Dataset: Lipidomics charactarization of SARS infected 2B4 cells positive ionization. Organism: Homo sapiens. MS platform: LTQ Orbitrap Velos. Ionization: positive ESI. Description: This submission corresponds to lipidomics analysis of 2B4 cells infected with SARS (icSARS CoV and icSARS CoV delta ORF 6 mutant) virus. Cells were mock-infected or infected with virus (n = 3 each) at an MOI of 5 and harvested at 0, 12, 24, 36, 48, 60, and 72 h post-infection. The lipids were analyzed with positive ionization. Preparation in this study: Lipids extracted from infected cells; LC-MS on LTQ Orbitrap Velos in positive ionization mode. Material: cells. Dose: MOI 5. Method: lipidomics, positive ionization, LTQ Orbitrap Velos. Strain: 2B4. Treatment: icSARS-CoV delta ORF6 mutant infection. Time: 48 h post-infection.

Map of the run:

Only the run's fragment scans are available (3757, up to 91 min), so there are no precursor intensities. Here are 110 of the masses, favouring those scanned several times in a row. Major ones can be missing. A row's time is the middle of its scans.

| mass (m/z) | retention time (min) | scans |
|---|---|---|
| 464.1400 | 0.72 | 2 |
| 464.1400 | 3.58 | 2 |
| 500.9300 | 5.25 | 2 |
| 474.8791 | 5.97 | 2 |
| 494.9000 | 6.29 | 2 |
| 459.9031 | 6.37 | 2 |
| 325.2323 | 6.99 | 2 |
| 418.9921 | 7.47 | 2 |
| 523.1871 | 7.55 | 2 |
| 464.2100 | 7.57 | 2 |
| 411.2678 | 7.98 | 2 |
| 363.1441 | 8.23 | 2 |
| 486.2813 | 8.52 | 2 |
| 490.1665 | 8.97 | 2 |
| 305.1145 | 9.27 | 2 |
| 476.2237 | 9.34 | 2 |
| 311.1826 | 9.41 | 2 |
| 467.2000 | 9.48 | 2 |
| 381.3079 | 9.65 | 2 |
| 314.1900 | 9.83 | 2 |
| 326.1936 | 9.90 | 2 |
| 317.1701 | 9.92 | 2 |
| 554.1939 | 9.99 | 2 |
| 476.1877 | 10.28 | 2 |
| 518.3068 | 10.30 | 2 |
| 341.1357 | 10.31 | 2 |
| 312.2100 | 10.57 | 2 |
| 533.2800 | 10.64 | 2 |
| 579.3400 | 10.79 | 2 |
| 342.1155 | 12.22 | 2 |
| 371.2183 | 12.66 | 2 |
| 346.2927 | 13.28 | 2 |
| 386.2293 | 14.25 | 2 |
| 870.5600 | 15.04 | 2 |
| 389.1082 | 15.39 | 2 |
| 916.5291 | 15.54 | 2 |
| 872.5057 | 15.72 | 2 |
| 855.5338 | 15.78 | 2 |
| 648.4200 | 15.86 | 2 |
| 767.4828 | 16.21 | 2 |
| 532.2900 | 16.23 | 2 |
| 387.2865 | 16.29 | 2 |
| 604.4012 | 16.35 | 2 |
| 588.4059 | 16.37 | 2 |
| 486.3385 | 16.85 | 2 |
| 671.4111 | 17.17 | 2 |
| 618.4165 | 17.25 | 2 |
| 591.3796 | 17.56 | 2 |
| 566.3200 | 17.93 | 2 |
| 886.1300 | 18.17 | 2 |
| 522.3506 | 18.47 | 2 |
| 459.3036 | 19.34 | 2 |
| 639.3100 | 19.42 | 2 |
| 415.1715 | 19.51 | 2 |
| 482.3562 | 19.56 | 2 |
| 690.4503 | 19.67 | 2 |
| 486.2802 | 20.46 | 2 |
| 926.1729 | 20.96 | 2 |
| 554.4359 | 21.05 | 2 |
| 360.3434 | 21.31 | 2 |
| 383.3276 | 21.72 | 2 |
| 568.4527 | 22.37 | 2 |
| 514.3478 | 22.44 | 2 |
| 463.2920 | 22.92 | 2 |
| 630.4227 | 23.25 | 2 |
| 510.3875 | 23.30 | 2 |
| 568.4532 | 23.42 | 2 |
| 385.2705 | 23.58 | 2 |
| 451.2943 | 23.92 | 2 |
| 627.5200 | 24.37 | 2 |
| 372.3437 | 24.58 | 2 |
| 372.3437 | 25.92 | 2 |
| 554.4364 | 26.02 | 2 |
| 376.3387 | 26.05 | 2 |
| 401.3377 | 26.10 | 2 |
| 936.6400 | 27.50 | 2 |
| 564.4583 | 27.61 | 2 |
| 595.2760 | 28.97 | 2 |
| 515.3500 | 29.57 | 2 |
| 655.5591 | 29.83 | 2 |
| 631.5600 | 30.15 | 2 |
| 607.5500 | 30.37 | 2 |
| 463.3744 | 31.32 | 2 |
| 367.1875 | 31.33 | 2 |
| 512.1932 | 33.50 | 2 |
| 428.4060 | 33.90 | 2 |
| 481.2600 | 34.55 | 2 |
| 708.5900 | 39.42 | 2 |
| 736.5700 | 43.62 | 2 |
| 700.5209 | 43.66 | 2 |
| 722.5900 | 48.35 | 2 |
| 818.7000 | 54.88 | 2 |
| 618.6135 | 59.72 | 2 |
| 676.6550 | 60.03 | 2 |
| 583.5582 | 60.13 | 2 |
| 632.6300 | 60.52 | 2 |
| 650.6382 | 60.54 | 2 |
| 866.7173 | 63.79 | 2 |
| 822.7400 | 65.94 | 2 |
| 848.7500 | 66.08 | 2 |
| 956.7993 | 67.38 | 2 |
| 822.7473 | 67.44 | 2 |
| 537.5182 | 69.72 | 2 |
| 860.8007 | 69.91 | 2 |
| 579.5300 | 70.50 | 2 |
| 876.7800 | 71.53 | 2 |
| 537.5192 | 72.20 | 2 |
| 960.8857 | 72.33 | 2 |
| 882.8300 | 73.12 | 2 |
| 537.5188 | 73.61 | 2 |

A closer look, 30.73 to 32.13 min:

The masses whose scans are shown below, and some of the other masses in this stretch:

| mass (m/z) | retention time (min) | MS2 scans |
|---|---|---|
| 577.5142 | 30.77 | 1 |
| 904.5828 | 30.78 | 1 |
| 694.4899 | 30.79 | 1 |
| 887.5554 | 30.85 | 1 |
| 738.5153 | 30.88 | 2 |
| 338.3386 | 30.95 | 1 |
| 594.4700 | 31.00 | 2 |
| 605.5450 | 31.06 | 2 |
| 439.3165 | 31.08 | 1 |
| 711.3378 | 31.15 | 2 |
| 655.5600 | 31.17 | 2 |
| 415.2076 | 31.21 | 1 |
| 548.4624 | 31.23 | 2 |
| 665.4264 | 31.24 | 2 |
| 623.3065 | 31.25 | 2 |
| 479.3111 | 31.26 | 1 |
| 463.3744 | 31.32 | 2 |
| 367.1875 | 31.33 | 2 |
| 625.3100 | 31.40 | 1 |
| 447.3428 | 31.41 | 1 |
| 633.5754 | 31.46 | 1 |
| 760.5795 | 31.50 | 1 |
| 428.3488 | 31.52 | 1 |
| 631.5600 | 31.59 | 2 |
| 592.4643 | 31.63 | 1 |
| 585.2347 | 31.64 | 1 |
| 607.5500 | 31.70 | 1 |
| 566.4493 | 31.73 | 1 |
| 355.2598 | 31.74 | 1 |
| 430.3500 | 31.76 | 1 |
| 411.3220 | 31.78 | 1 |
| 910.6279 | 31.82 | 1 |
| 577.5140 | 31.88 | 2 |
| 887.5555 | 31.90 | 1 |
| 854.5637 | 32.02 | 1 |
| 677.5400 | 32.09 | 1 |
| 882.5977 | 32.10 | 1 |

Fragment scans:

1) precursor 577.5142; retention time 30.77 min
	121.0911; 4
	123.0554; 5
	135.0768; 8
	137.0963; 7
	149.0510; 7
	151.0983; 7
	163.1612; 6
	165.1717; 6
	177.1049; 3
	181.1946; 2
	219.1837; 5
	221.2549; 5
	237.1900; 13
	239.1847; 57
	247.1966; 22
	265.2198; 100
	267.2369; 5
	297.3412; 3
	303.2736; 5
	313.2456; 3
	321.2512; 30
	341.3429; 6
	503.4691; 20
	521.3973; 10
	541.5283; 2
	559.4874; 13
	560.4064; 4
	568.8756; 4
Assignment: Composition C37H69O4+; not identified further. A better scan would help confirm this.

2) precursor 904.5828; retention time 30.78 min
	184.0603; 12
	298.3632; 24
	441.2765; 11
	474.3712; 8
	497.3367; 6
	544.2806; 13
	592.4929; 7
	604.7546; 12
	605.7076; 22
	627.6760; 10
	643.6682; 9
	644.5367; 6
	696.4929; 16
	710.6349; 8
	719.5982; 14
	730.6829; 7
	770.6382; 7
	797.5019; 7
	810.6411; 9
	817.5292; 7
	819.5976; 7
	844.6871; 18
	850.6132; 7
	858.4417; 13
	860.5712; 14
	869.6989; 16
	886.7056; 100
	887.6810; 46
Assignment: Tentative composition C47H87NO13P+. Some main peaks are unassigned, so the spectrum may be mixed.

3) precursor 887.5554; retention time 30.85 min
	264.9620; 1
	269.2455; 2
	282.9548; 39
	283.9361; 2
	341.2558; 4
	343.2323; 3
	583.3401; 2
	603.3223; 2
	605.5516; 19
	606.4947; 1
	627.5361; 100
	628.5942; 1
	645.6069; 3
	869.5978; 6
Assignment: Tentative composition C47H84O13P+.

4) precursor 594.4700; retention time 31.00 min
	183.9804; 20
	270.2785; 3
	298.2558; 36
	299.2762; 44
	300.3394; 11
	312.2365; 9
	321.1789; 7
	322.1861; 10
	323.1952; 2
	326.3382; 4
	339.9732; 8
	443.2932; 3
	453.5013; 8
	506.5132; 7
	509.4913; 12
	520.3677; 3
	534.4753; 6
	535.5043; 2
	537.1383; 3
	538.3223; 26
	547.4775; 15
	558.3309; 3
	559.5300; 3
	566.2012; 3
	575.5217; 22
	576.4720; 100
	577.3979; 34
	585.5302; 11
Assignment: Tentative composition C35H64NO6+. A better scan would help confirm this.

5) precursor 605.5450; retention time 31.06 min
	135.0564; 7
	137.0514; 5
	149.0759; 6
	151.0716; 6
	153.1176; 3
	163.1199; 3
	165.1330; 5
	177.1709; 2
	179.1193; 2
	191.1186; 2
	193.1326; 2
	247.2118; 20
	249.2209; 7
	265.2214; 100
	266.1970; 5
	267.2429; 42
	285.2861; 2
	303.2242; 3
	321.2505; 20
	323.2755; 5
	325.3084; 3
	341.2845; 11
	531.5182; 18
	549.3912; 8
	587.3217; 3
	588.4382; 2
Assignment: Composition C39H73O4+; not identified further. A better scan would help confirm this.

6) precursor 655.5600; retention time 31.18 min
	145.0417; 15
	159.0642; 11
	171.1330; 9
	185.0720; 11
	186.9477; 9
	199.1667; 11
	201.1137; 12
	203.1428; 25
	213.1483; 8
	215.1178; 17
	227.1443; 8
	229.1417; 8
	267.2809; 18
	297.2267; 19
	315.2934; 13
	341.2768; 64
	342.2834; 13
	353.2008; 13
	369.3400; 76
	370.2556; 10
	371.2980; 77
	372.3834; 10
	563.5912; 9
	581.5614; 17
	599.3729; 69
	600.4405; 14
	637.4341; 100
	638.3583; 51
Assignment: Composition C43H75O4+; not identified further. A better scan would help confirm this.

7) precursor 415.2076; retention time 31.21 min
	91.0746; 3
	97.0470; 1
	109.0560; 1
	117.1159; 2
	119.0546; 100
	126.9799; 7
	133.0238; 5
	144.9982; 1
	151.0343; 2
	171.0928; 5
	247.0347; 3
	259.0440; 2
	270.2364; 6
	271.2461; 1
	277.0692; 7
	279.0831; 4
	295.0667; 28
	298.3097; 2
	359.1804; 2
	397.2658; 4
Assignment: Tentative composition C24H31O6+. A better scan would help confirm this.

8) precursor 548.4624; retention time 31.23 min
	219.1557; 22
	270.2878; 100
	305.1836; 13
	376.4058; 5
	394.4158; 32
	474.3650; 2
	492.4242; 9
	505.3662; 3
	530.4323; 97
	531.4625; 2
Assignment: Tentative composition C34H62NO4+. A better scan would help confirm this.

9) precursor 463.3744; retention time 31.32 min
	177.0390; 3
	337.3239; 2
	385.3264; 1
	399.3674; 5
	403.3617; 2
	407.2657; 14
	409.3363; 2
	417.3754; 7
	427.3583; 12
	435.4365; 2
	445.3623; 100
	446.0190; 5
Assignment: C29H51O4+; most likely C29H50O4 as [M+H]+. No structure assigned. A better scan would help confirm this. Confidence 0.82.
Chance of each structure for C29H50O4 [M+H]+: CC1=C(C)C(=O)C2(CCC(C)(O)CCCC(C)CCCC(C)CCCC(C)C)OC2(C)C1=O (11%); Alpha-Tocospiro A, CC(=O)C1(O)C(C)=C(C)C(=O)C12CCC(C)(CCCC(C)CCCC(C)CCCC(C)C)O2 (10%); CC1=C(CCC(C)(O)CCCC(C)CCCC(C)CCCC(C)C)C(=O)C2(C)OC2(C)C1=O (10%); CC(=O)C12OC(C)(CCCC(C)CCCC(C)CCCC(C)C)CCC1(O)C(=O)C(C)=C2C (5%); CC1=C2CCC(C)(CCCC(C)CCCC(C)CCCC(C)C)OC23OC3(C)C(C)(O)C1=O (3%); other (61%)
Annotated peaks: 445.3623: C29H49O3+

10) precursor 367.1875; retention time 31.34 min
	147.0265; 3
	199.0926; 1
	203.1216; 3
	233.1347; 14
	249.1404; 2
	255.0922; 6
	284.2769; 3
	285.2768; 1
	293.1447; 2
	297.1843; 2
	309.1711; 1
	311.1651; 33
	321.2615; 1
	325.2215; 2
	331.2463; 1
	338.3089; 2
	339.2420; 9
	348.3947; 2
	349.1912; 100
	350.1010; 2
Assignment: Composition C23H27O4+; not identified further. A better scan would help confirm this.

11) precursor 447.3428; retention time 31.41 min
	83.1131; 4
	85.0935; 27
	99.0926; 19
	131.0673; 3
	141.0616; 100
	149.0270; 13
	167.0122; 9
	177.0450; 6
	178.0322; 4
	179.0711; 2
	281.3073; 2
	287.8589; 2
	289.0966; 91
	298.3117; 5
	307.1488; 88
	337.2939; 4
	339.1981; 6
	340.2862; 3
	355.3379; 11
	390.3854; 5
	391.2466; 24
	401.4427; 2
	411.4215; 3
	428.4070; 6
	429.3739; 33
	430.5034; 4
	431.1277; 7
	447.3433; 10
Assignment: Tentative composition C28H47O4+. Some main peaks are unassigned, so the spectrum may be mixed.

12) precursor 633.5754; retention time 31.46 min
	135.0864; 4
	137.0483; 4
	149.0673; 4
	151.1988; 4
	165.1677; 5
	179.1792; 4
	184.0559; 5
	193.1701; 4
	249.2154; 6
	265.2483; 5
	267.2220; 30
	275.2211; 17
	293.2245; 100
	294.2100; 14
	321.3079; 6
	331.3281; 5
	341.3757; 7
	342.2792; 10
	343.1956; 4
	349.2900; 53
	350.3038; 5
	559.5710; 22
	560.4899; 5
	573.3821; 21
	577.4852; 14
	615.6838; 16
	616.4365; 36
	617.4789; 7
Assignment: Tentative composition C41H77O4+. A better scan would help confirm this.

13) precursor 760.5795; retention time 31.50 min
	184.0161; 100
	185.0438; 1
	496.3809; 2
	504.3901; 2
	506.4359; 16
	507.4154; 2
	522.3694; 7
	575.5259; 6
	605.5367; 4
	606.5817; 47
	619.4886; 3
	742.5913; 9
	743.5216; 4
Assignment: Tentative composition C42H83NO8P+. A better scan would help confirm this.

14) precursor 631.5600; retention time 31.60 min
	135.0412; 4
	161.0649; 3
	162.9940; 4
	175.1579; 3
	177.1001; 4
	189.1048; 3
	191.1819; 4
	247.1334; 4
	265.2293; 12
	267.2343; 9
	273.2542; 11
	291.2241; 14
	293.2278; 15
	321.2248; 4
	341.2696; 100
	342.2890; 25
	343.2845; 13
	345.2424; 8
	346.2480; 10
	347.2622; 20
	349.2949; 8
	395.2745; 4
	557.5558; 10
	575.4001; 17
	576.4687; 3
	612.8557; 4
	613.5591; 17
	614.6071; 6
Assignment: Tentative composition C41H75O4+. A better scan would help confirm this.

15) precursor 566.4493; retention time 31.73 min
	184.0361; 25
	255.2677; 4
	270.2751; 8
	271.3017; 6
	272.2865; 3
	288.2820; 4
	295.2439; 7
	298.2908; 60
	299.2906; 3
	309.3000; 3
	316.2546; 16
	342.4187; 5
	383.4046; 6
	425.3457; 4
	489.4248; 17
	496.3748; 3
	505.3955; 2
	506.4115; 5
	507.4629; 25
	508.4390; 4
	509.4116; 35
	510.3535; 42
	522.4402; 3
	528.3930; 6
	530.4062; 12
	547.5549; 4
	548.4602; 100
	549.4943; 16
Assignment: Composition C30H65NO6P+; not identified further. A better scan would help confirm this.

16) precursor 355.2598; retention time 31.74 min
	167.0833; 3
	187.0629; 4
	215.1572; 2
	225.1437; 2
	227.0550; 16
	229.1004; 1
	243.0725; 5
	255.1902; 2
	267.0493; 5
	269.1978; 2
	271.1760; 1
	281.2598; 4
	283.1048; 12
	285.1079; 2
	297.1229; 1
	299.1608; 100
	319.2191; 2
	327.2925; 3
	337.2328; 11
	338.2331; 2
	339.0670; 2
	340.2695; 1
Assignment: Tentative composition C24H35O2+. A better scan would help confirm this. Some main peaks are unassigned, so the spectrum may be mixed.

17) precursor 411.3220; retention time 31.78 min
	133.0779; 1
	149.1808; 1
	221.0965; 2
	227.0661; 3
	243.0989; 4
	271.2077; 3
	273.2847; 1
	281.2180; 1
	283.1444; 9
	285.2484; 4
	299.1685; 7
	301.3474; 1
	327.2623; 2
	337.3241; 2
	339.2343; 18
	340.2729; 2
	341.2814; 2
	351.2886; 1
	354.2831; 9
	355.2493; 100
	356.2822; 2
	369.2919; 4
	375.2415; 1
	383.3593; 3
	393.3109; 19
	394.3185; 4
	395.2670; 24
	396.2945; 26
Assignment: Tentative composition C28H43O2+. A better scan would help confirm this. Some main peaks are unassigned, so the spectrum may be mixed.

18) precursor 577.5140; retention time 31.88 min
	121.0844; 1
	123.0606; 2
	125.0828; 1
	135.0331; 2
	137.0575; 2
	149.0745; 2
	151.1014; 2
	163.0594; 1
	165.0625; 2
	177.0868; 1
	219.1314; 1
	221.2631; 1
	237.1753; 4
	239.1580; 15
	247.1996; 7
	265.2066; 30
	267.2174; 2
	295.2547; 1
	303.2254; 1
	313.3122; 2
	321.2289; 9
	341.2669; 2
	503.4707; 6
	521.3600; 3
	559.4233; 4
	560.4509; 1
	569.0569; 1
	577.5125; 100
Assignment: Composition C37H69O4+; not identified further. A better scan would help confirm this.

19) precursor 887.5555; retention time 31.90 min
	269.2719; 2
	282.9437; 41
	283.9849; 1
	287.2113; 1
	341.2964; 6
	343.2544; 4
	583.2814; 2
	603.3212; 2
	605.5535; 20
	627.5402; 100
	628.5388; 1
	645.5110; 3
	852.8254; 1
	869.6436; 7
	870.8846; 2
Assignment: Likely the lipid PI 38:4 (C47H83O13P, [M+H]+). A better scan would help confirm this. Confidence 0.71.
Annotated peaks: 627.5402: C38H76O4P+

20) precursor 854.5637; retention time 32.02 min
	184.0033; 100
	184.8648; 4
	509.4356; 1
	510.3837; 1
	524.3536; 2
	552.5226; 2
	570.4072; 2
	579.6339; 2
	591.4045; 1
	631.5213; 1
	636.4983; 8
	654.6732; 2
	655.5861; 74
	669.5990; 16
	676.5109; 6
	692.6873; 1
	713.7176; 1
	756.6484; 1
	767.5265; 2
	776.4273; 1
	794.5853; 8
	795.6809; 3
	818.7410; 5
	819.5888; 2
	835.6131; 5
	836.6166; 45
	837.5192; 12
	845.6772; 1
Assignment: Tentative composition C50H81NO8P+. A better scan would help confirm this.

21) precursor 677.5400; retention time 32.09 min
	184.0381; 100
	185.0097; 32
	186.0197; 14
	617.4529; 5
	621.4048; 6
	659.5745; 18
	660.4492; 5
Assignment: Tentative composition C43H74NaO4+. Another ion of the same compound would help confirm this. Some main peaks are unassigned, so the spectrum may be mixed.

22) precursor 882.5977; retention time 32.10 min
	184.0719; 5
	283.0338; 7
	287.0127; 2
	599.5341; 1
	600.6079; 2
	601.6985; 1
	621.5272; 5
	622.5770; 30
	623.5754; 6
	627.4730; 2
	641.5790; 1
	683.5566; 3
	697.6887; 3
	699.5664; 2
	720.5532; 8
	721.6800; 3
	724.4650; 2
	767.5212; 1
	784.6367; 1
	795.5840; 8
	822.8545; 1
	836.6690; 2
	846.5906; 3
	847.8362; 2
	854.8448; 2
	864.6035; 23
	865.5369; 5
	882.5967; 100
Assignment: Tentative composition C45H89NO13P+. Confidence 0.90. Likely class: Glycerophospholipids. Another ion of the same compound would help confirm this.
Annotated peaks: 184.0719: C5H15NO4P+; 283.0338: C12H12O6P+; 287.0127: C7H12O10P+; 621.5272: C35H73O8+; 641.5790: C43H77O3+; 683.5566: C44H75O5+; 720.5532: C39H78NO10+; 882.5967: C45H89NO13P+ (precursor)

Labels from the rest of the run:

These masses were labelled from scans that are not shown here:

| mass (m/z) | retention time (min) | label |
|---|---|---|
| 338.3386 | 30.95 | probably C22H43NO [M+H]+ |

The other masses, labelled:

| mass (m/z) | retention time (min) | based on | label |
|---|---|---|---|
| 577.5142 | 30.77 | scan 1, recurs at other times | probably C37H69O4+ (perhaps background, or a peak's tail) |
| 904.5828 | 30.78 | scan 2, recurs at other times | tentatively C47H87NO13P+ (the spectrum may be mixed) (perhaps background, or a peak's tail) |
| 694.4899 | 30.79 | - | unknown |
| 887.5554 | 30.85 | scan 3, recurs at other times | tentatively C47H84O13P+ (perhaps background, or a peak's tail) |
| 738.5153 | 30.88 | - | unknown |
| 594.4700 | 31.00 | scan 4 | tentatively C35H64NO6+ |
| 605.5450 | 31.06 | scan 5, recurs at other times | probably C39H73O4+ (perhaps background, or a peak's tail) |
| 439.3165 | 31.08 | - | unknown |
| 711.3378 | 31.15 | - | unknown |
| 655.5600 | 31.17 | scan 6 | probably C43H75O4+ |
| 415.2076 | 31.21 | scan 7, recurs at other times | tentatively C24H31O6+ (perhaps background, or a peak's tail) |
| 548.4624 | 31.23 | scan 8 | tentatively C34H62NO4+ |
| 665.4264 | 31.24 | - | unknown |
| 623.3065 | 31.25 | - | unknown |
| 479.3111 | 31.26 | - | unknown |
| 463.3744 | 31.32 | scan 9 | probably C29H50O4 [M+H]+ |
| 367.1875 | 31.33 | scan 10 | probably C23H27O4+ |
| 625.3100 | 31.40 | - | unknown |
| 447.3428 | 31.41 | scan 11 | tentatively C28H47O4+ (the spectrum may be mixed) |
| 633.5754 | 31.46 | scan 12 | tentatively C41H77O4+ |
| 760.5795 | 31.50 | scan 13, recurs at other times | tentatively C42H83NO8P+ (perhaps background, or a peak's tail) |
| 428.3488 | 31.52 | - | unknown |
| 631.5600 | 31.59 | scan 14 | tentatively C41H75O4+ |
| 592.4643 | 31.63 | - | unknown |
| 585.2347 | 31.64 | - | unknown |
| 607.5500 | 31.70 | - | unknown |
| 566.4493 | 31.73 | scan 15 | probably C30H65NO6P+ |
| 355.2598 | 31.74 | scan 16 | tentatively C24H35O2+ (the spectrum may be mixed) |
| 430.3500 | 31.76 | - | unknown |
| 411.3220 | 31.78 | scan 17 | tentatively C28H43O2+ (the spectrum may be mixed) |
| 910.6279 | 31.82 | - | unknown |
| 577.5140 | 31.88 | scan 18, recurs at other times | probably C37H69O4+ (perhaps background, or a peak's tail) |
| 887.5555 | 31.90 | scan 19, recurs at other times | likely PI 38:4, C47H83O13P [M+H]+ (perhaps background, or a peak's tail) |
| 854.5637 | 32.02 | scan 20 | tentatively C50H81NO8P+ |
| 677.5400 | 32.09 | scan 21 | tentatively C43H74NaO4+ (the spectrum may be mixed) |
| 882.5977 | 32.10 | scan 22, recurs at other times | tentatively C45H89NO13P+ (perhaps background, or a peak's tail) |